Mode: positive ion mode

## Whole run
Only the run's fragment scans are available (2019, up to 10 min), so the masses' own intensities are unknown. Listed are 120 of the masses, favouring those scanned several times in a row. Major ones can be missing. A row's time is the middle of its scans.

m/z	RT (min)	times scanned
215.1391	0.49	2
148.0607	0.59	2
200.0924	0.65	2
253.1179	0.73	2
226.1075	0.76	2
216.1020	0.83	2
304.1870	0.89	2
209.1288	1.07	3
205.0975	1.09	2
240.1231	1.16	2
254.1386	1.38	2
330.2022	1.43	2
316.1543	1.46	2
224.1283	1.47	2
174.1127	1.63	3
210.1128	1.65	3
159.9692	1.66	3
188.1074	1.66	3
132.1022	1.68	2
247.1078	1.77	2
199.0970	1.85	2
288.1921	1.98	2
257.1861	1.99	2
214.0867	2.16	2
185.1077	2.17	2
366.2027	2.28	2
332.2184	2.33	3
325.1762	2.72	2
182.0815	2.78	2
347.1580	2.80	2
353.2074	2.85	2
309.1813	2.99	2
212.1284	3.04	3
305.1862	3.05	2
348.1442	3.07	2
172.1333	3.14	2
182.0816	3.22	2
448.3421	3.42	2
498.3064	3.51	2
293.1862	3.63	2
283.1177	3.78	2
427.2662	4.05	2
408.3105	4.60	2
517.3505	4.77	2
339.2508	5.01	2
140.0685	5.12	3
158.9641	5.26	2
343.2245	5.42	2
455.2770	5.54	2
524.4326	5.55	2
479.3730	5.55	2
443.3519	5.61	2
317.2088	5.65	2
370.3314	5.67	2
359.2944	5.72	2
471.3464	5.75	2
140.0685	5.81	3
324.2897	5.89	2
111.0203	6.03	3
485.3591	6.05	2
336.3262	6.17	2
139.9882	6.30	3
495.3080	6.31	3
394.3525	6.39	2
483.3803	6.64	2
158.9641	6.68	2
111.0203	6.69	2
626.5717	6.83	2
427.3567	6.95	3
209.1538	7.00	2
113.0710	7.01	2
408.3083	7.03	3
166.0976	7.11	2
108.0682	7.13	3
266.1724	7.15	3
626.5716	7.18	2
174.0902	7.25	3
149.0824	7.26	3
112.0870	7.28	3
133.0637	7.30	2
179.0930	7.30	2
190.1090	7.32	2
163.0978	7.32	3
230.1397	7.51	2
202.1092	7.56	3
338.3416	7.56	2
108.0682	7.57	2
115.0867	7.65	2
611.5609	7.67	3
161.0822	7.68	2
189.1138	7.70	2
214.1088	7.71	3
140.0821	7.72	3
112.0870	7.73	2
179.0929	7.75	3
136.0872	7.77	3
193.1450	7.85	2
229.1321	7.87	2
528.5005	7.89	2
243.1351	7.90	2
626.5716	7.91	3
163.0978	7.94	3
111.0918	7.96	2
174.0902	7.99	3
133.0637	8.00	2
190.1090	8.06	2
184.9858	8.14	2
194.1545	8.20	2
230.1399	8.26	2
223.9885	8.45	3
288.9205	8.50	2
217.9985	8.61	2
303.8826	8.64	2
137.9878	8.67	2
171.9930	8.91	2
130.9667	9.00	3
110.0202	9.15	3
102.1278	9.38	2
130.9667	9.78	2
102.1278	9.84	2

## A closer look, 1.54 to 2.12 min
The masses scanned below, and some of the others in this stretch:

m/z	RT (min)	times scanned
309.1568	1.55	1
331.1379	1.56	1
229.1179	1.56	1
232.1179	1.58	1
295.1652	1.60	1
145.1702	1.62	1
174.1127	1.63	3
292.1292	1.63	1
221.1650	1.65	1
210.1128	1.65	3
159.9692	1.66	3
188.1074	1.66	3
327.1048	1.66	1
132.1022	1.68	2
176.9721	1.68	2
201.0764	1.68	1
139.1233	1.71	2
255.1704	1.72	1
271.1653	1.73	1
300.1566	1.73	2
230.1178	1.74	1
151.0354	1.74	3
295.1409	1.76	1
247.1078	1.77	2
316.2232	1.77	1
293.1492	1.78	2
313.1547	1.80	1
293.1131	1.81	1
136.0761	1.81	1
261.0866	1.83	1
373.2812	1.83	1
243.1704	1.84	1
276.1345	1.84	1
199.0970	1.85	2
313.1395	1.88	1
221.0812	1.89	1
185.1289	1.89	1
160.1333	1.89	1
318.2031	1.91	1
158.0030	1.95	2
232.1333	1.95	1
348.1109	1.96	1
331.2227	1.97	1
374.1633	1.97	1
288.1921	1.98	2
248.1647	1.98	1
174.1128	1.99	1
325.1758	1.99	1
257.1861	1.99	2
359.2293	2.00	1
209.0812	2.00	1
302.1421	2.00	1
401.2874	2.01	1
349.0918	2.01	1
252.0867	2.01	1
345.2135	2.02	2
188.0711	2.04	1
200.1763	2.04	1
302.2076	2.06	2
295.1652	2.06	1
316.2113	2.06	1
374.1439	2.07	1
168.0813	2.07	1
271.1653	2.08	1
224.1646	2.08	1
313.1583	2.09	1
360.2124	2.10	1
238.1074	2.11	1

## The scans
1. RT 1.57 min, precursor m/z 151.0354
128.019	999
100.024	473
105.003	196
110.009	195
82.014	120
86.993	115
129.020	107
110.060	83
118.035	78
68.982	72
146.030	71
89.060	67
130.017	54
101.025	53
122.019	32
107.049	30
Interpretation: Probably not a sample metabolite as such: magnesium adduct ion, MgC5H7N2O2+.

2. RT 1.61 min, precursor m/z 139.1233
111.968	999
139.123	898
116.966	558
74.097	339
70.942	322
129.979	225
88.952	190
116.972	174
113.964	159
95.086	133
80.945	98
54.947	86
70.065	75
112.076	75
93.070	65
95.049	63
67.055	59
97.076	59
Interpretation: Tentative composition C8H15N2+. The call may need more than this one scan. Much of the strong signal is not assigned to this ion.

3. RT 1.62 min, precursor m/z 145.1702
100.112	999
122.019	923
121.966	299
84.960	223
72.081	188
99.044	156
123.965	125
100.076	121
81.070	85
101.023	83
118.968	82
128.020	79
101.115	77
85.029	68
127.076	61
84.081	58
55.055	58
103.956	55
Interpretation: Ion C8H21N2+, likely [M+H]+ of C8H20N2; structure open. Much of the strong signal is not assigned to this ion.

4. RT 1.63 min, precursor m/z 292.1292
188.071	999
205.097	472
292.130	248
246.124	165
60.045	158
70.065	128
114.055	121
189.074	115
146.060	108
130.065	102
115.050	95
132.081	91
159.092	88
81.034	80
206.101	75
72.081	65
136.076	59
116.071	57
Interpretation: [M+H]+ of C14H17N3O4; probably NC(CO)C(=O)NC(Cc1c[nH]c2ccccc12)C(=O)O or a near isomer.
Assigned peaks: m/z 60.045 C2H6NO+; m/z 70.065 C4H8N+; m/z 72.081 C4H10N+; m/z 81.034 C5H5O+; m/z 114.055 C5H8NO2+; m/z 115.050 C4H7N2O2+; m/z 116.071 C5H10NO2+; m/z 130.065 C9H8N+; m/z 132.081 C9H10N+; m/z 136.076 C8H10NO+; m/z 146.060 C9H8NO+; m/z 159.092 C10H11N2+; m/z 188.071 C11H10NO2+; m/z 205.097 C11H13N2O2+ loss of C3H5NO2; m/z 246.124 C13H16N3O2+ loss of CH2O2; m/z 292.130 C14H18N3O4+ precursor

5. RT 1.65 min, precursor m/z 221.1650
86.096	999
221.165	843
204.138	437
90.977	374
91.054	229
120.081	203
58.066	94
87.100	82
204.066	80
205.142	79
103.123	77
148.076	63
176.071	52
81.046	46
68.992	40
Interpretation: Ion C13H21N2O+, likely [M+H]+ of C13H20N2O; structure open.
Assigned peaks: m/z 58.066 C3H8N+; m/z 86.096 C5H12N+; m/z 91.054 C7H7+; m/z 103.123 C5H15N2+; m/z 120.081 C8H10N+; m/z 148.076 C9H10NO+ loss of C4H11N; m/z 204.138 C13H18NO+ loss of NH3; m/z 221.165 C13H21N2O+ precursor
Possible structures for C13H20N2O [M+H]+ (probability): 0.23 N-(5-aminopentyl)-2-phenylacetamide, NCCCCCNC(=O)Cc1ccccc1 (in silico); 0.77 none of these

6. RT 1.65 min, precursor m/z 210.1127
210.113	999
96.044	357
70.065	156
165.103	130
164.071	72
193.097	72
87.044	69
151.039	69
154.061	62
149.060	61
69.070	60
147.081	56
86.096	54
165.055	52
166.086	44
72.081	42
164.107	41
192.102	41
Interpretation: Ion C11H16NO3+, likely [M+H]+ of C11H15NO3; structure open.
Assigned peaks: m/z 69.070 C5H9+; m/z 70.065 C4H8N+; m/z 72.081 C4H10N+; m/z 86.096 C5H12N+; m/z 87.044 C4H7O2+; m/z 96.044 C5H6NO+; m/z 147.081 C10H11O+ loss of CH5NO2; m/z 149.060 C9H9O2+ loss of C2H7NO; m/z 151.039 C8H7O3+ loss of C3H9N; m/z 164.071 C9H10NO2+ loss of C2H6O; m/z 164.107 C10H14NO+ loss of CH2O2; m/z 165.055 C9H9O3+ loss of C2H7N; m/z 166.086 C9H12NO2+ loss of C2H4O; m/z 192.102 C11H14NO2+ loss of H2O; m/z 210.113 C11H16NO3+ precursor

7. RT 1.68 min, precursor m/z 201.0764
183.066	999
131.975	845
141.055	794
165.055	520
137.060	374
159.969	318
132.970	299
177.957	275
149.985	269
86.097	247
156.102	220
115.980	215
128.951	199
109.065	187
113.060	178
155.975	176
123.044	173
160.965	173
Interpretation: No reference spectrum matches. No confident formula. Mass differences fit H2O to 183.066, 2 H2O to 165.055, C2H4O2 to 141.055, CH2O2 + H2O to 137.060. Low-mass fragments fit 141.055 C7H9O3+, 137.060 C8H9O2+, 123.044 C7H7O2+, 113.060 C6H9O2+, 109.065 C7H9O+.

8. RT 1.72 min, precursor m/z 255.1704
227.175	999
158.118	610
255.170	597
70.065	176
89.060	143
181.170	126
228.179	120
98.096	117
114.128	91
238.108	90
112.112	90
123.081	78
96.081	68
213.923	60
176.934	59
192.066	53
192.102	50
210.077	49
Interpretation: Tentative composition C13H23N2O3+.
Assigned peaks: m/z 70.065 C4H8N+; m/z 96.081 C6H10N+; m/z 98.096 C6H12N+; m/z 112.112 C7H14N+; m/z 114.128 C7H16N+; m/z 123.081 C8H11O+; m/z 158.118 C8H16NO2+ loss of C5H7NO; m/z 181.170 C11H21N2+ loss of C2H2O3; m/z 192.102 C11H14NO2+; m/z 227.175 C12H23N2O2+ loss of CO; m/z 255.170 C13H23N2O3+ precursor

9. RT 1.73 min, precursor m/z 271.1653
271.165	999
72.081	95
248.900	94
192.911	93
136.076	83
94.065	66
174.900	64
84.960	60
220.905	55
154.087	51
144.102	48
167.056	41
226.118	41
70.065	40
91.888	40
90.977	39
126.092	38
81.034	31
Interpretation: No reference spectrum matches. No confident formula. Low-mass fragments fit 154.087 C8H12NO2+, 144.102 C7H14NO2+, 136.076 C8H10NO+, 126.092 C7H12NO+, 94.065 C6H8N+, 81.034 C5H5O+, 72.081 C4H10N+, 70.065 C4H8N+. Possible markers: 136.076 (tyrosine immonium), 70.065 (proline immonium).

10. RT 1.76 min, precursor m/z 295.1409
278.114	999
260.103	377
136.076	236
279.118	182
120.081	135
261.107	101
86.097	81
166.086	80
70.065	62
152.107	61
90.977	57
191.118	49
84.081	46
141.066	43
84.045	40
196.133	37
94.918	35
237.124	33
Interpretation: Ion C13H19N4O4+, likely [M+NH4]+ of C13H15N3O4; structure open. A better scan would help confirm this.
Assigned peaks: m/z 70.065 C4H8N+; m/z 84.045 C4H6NO+; m/z 84.081 C5H10N+; m/z 86.097 C5H12N+; m/z 120.081 C8H10N+; m/z 136.076 C8H10NO+; m/z 141.066 C6H9N2O2+; m/z 152.107 C9H14NO+; m/z 166.086 C9H12NO2+; m/z 191.118 C11H15N2O+; m/z 260.103 C13H14N3O3+ loss of H2O + NH3; m/z 278.114 C13H16N3O4+ loss of NH3

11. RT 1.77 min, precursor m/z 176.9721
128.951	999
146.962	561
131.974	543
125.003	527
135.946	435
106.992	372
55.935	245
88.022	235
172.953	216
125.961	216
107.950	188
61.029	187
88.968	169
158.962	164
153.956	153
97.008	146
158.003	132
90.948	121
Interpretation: Reads as inorganic or metal-containing ion.

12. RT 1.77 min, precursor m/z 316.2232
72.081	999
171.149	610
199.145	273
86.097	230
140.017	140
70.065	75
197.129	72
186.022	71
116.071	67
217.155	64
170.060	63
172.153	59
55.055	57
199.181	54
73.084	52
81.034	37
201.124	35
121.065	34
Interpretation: [M+H]+ of C15H29N3O4; a weak lead is CC(C)C(N)C(=O)NC(C(=O)NC(C(=O)O)C(C)C)C(C)C or something close to it.
Assigned peaks: m/z 55.055 C4H7+; m/z 70.065 C4H8N+; m/z 72.081 C4H10N+; m/z 86.097 C5H12N+; m/z 116.071 C5H10NO2+; m/z 170.060 C11H8NO+; m/z 171.149 C9H19N2O+; m/z 197.129 C10H17N2O2+; m/z 199.145 C10H19N2O2+; m/z 199.181 C11H23N2O+; m/z 217.155 C10H21N2O3+ loss of C5H9NO

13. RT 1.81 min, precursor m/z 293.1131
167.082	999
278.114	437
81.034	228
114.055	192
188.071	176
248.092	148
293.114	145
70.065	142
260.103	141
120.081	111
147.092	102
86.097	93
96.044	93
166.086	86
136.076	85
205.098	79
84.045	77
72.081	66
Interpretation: Tentative composition C14H17N2O5+.
Assigned peaks: m/z 70.065 C4H8N+; m/z 72.081 C4H10N+; m/z 81.034 C5H5O+; m/z 84.045 C4H6NO+; m/z 86.097 C5H12N+; m/z 96.044 C5H6NO+; m/z 114.055 C5H8NO2+; m/z 120.081 C8H10N+; m/z 136.076 C8H10NO+; m/z 147.092 C9H11N2+; m/z 166.086 C9H12NO2+; m/z 167.082 C8H11N2O2+; m/z 188.071 C11H10NO2+; m/z 205.098 C11H13N2O2+ loss of C3H4O3; m/z 248.092 C13H14NO4+ loss of CH3NO; m/z 293.114 C14H17N2O5+ precursor

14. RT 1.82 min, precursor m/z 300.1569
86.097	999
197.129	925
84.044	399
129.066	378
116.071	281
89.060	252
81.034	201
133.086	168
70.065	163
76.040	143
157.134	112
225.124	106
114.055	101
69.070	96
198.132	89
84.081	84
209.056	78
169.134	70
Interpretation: Ion C13H22N3O5+, likely [M+H]+ of C13H21N3O5; structure open.
Assigned peaks: m/z 69.070 C5H9+; m/z 70.065 C4H8N+; m/z 76.040 C2H6NO2+; m/z 81.034 C5H5O+; m/z 84.044 C4H6NO+; m/z 84.081 C5H10N+; m/z 86.097 C5H12N+; m/z 89.060 C4H9O2+; m/z 114.055 C5H8NO2+; m/z 116.071 C5H10NO2+; m/z 129.066 C5H9N2O2+; m/z 133.086 C6H13O3+; m/z 157.134 C8H17N2O+; m/z 169.134 C9H17N2O+; m/z 197.129 C10H17N2O2+; m/z 225.124 C11H17N2O3+ loss of C2H5NO2

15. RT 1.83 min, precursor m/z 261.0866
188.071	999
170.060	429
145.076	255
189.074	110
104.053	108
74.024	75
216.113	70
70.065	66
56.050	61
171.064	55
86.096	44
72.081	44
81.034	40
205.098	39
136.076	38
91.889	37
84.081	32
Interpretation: [M+H]+ of C13H12N2O4; best candidate, uncertain: O=C(O)C1Cc2c([nH]c3ccccc23)C(C(=O)O)N1.
Assigned peaks: m/z 56.050 C3H6N+; m/z 70.065 C4H8N+; m/z 74.024 C2H4NO2+; m/z 145.076 C9H9N2+; m/z 170.060 C11H8NO+ loss of C2H5NO3; m/z 188.071 C11H10NO2+ loss of C2H3NO2
Possible structures for C13H12N2O4 [M+H]+ (probability): 0.70 O=C(O)C1Cc2c([nH]c3ccccc23)C(C(=O)O)N1; 0.30 none of these

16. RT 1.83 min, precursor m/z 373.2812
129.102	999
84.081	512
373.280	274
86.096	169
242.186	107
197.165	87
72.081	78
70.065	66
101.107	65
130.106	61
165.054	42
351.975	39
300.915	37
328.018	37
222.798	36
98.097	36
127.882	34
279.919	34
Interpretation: [M+H]+ of C18H36N4O4; a weak lead is Leu-Lys-Leu, CC(C)CC(N)C(=O)NC(CCCCN)C(=O)NC(CC(C)C)C(=O)O or something close to it.
Assigned peaks: m/z 70.065 C4H8N+; m/z 72.081 C4H10N+; m/z 84.081 C5H10N+; m/z 86.096 C5H12N+; m/z 101.107 C5H13N2+; m/z 129.102 C6H13N2O+; m/z 165.054 C9H9O3+; m/z 197.165 C11H21N2O+; m/z 242.186 C12H24N3O2+; m/z 373.280 C18H37N4O4+ precursor

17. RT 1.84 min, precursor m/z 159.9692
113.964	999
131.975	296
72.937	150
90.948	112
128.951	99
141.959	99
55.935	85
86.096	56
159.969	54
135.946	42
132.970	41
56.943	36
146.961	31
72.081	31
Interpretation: Reads as inorganic or metal-containing ion.

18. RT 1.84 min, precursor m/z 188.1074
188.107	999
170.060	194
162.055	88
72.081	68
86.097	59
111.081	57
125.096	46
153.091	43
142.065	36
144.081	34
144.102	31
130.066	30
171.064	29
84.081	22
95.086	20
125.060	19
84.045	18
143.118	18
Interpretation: Tentative composition C12H14NO+. A better scan would help confirm this.

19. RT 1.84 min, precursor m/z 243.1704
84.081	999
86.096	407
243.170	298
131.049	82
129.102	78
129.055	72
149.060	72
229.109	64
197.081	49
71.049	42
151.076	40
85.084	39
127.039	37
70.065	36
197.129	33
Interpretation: Ion C12H23N2O3+, likely [M+H]+ of C12H22N2O3; structure open.
Assigned peaks: m/z 71.049 C4H7O+; m/z 84.081 C5H10N+; m/z 86.096 C5H12N+; m/z 129.055 C6H9O3+; m/z 129.102 C6H13N2O+; m/z 131.049 C9H7O+; m/z 243.170 C12H23N2O3+ precursor

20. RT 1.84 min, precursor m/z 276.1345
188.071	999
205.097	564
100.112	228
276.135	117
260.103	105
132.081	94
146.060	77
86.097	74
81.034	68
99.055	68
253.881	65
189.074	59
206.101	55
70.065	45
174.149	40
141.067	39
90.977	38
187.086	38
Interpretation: [M+H]+ of C14H17N3O3; probably Alanyl-tryptophan, CC(N)C(=O)NC(Cc1c[nH]c2ccccc12)C(=O)O or a near isomer.
Assigned peaks: m/z 70.065 C4H8N+; m/z 81.034 C5H5O+; m/z 86.097 C5H12N+; m/z 99.055 C4H7N2O+; m/z 100.112 C6H14N+; m/z 132.081 C9H10N+; m/z 146.060 C9H8NO+; m/z 188.071 C11H10NO2+ loss of C3H8N2O; m/z 205.097 C11H13N2O2+ loss of C3H5NO; m/z 260.103 C13H14N3O3+ loss of CH4; m/z 276.135 C14H18N3O3+ precursor

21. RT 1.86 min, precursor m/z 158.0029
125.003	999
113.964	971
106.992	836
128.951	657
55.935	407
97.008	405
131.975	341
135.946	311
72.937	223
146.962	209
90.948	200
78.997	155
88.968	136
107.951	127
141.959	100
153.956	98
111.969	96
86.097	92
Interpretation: Reads as inorganic or metal-containing ion. A better scan would help confirm this.

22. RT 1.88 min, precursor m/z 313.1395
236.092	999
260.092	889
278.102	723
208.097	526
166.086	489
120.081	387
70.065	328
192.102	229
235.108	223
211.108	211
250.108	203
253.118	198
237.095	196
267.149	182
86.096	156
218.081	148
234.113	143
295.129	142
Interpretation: Ion C14H21N2O6+, likely [M+H]+ of C14H20N2O6; structure open. A better scan would help confirm this.
Assigned peaks: m/z 70.065 C4H8N+; m/z 86.096 C5H12N+; m/z 120.081 C8H10N+; m/z 166.086 C9H12NO2+; m/z 192.102 C11H14NO2+; m/z 208.097 C11H14NO3+; m/z 211.108 C10H15N2O3+; m/z 218.081 C12H12NO3+; m/z 234.113 C13H16NO3+ loss of CH5NO3; m/z 235.108 C12H15N2O3+ loss of C2H6O3; m/z 236.092 C12H14NO4+ loss of C2H7NO2; m/z 250.108 C13H16NO4+ loss of CH5NO2; m/z 253.118 C12H17N2O4+ loss of C2H4O2; m/z 260.092 C14H14NO4+ loss of 2 H2O + NH3; m/z 278.102 C14H16NO5+ loss of H2O + NH3; m/z 295.129 C14H19N2O5+ loss of H2O

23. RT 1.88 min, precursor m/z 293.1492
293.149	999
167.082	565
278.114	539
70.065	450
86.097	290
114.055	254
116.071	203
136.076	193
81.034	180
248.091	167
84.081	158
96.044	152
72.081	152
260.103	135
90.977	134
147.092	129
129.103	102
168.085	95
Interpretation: Tentative composition C15H21N2O4+.
Assigned peaks: m/z 70.065 C4H8N+; m/z 72.081 C4H10N+; m/z 81.034 C5H5O+; m/z 84.081 C5H10N+; m/z 86.097 C5H12N+; m/z 96.044 C5H6NO+; m/z 114.055 C5H8NO2+; m/z 116.071 C5H10NO2+; m/z 129.103 C6H13N2O+; m/z 136.076 C8H10NO+; m/z 147.092 C9H11N2+; m/z 167.082 C8H11N2O2+; m/z 248.091 C13H14NO4+ loss of C2H7N; m/z 293.149 C15H21N2O4+ precursor

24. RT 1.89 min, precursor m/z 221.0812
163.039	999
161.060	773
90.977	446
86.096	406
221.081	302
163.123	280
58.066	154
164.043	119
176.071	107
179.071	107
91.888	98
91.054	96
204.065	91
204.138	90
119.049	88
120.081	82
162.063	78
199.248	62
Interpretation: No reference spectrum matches. No confident formula. Mass differences fit C2H2O to 179.071, C2H4O2 to 161.060. Low-mass fragments fit 91.054 C7H7+, 86.096 C5H12N+, 58.066 C3H8N+. Possible markers: 86.096 (leucine or isoleucine immonium).

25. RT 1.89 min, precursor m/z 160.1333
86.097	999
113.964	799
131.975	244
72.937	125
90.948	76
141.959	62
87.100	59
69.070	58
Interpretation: Ion formula C8H18NO2+; adduct and structure open. Much of the strong signal is not assigned to this ion.

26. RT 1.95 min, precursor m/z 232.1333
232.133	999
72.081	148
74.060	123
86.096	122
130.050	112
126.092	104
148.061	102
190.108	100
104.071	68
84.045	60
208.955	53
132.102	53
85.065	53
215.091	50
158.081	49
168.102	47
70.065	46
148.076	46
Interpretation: Ion C14H18NO2+, likely [M+H]+ of C14H17NO2; structure open.
Assigned peaks: m/z 70.065 C4H8N+; m/z 72.081 C4H10N+; m/z 74.060 C3H8NO+; m/z 84.045 C4H6NO+; m/z 85.065 C5H9O+; m/z 86.096 C5H12N+; m/z 104.071 C4H10NO2+; m/z 126.092 C7H12NO+; m/z 132.102 C6H14NO2+; m/z 148.076 C9H10NO+ loss of C5H8O; m/z 168.102 C9H14NO2+ loss of C5H4; m/z 232.133 C14H18NO2+ precursor
Possible structures for C14H17NO2 [M+H]+ (probability): 0.36 Indeloxazine, C1=Cc2cccc(OCC3CNCCO3)c2C1; 0.03 CN(C)CCOc1ccc2cc(O)ccc2c1 (in silico); 0.61 none of these

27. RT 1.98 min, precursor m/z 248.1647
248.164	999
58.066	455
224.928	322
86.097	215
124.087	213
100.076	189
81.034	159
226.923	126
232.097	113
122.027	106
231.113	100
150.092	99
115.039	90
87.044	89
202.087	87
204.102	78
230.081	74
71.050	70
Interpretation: Ion formula C15H22NO2+; adduct and structure open.

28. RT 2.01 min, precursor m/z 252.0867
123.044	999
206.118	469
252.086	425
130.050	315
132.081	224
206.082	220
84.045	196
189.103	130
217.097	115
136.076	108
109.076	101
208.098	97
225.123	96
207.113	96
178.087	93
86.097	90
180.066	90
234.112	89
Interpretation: Tentative composition C12H14NO5+.
Assigned peaks: m/z 84.045 C4H6NO+; m/z 123.044 C7H7O2+; m/z 130.050 C5H8NO3+; m/z 132.081 C9H10N+; m/z 136.076 C8H10NO+; m/z 178.087 C10H12NO2+ loss of C2H2O3; m/z 180.066 C9H10NO3+ loss of C3H4O2; m/z 206.082 C11H12NO3+ loss of CH2O2; m/z 208.098 C11H14NO3+ loss of CO2; m/z 252.086 C12H14NO5+ precursor

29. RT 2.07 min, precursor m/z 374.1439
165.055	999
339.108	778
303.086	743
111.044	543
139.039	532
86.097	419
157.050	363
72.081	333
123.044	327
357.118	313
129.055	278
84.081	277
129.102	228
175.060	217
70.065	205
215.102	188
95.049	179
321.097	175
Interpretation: Ion formula C16H24NO9+; adduct and structure open. Class: Organooxygen compounds.
Assigned peaks: m/z 95.049 C6H7O+; m/z 111.044 C6H7O2+; m/z 123.044 C7H7O2+; m/z 129.055 C6H9O3+; m/z 139.039 C7H7O3+; m/z 157.050 C7H9O4+; m/z 165.055 C9H9O3+; m/z 175.060 C7H11O5+; m/z 303.086 C16H15O6+; m/z 321.097 C16H17O7+ loss of 2 H2O + NH3; m/z 339.108 C16H19O8+ loss of H2O + NH3; m/z 357.118 C16H21O9+ loss of NH3

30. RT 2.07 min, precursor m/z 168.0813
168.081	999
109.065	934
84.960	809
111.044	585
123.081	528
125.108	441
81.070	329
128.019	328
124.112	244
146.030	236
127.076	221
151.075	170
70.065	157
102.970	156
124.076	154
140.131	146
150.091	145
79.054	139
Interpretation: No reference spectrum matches. No confident formula.

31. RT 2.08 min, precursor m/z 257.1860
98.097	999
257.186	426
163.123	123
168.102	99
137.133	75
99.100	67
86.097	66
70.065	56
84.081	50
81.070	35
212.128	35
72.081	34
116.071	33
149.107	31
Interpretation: Ion C13H25N2O3+, likely [M+H]+ of C13H24N2O3; structure open.
Assigned peaks: m/z 70.065 C4H8N+; m/z 84.081 C5H10N+; m/z 86.097 C5H12N+; m/z 98.097 C6H12N+; m/z 137.133 C10H17+; m/z 163.123 C10H15N2+; m/z 168.102 C9H14NO2+ loss of C4H11NO; m/z 257.186 C13H25N2O3+ precursor

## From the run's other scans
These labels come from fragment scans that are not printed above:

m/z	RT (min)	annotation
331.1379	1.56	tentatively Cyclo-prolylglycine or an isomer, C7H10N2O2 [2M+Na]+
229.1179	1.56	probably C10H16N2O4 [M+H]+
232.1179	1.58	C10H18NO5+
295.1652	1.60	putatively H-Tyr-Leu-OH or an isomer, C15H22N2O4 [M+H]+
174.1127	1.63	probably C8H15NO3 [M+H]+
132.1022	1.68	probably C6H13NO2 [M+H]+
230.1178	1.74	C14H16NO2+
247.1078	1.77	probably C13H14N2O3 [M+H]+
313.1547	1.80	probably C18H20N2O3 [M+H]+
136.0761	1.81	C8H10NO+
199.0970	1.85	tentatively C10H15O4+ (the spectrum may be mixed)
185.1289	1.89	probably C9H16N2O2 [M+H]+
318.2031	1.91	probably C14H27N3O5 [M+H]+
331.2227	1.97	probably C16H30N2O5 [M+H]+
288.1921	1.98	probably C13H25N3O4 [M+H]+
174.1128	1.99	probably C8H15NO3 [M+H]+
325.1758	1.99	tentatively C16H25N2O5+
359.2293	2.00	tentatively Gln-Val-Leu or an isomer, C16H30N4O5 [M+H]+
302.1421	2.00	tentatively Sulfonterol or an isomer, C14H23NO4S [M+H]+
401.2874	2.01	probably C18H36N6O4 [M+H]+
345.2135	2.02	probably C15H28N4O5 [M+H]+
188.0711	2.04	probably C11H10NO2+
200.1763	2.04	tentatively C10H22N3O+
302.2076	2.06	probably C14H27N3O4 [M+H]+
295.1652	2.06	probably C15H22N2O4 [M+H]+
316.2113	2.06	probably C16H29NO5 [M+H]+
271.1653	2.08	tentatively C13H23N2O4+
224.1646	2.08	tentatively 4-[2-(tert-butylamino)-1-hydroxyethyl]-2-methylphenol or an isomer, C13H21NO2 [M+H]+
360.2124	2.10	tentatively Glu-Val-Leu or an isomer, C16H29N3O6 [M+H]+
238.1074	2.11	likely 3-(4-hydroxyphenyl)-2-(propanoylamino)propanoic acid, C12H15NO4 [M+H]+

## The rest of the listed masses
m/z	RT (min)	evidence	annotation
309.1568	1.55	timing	probably [2M+H]+ of the molecule that gives 331.1379 (tentatively Cyclo-prolylglycine or an isomer)
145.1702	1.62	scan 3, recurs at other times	probably C8H20N2 [M+H]+ (the spectrum may be mixed) (perhaps background, or a peak's tail)
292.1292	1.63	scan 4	likely NC(CO)C(=O)NC(Cc1c[nH]c2ccccc12)C(=O)O or an isomer, C14H17N3O4 [M+H]+
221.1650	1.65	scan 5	probably C13H20N2O [M+H]+
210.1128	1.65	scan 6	probably C11H15NO3 [M+H]+
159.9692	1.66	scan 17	probably an inorganic or metal-containing ion
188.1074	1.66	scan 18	tentatively C12H14NO+
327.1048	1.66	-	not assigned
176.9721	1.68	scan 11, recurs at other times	probably an inorganic or metal-containing ion (perhaps background, or a peak's tail)
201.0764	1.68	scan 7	not assigned
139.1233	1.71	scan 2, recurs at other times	tentatively C8H15N2+ (the spectrum may be mixed) (perhaps background, or a peak's tail)
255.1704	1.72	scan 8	tentatively C13H23N2O3+
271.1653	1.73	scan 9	not assigned
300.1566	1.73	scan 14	probably C13H21N3O5 [M+H]+
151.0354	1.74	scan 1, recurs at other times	probably a magnesium adduct ion (perhaps background, or a peak's tail)
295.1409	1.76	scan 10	probably C13H15N3O4 [M+NH4]+
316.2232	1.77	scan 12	tentatively CC(C)C(N)C(=O)NC(C(=O)NC(C(=O)O)C(C)C)C(C)C or an isomer, C15H29N3O4 [M+H]+
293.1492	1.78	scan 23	tentatively C15H21N2O4+
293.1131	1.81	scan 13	tentatively C14H17N2O5+
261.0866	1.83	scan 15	tentatively O=C(O)C1Cc2c([nH]c3ccccc23)C(C(=O)O)N1, C13H12N2O4 [M+H]+
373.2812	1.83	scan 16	tentatively Leu-Lys-Leu or an isomer, C18H36N4O4 [M+H]+
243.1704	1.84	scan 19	probably C12H22N2O3 [M+H]+
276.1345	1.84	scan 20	likely Alanyl-tryptophan or an isomer, C14H17N3O3 [M+H]+
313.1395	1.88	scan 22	probably C14H20N2O6 [M+H]+
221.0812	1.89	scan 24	not assigned
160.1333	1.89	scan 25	probably C8H18NO2+ (the spectrum may be mixed)
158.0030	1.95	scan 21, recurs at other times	probably an inorganic or metal-containing ion (perhaps background, or a peak's tail)
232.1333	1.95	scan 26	probably C14H17NO2 [M+H]+
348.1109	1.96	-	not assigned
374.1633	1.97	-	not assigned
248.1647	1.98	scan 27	probably C15H22NO2+
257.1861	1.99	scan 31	probably C13H24N2O3 [M+H]+
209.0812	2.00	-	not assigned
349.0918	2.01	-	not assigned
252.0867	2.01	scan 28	tentatively C12H14NO5+
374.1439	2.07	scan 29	C16H24NO9+
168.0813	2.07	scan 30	not assigned
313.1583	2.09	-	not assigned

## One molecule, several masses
- At 1.56 min, 2 masses probably come from one molecule, tentatively Cyclo-prolylglycine or an isomer (C7H10N2O2): 331.1379 [2M+Na]+ and 309.1568 [2M+H]+.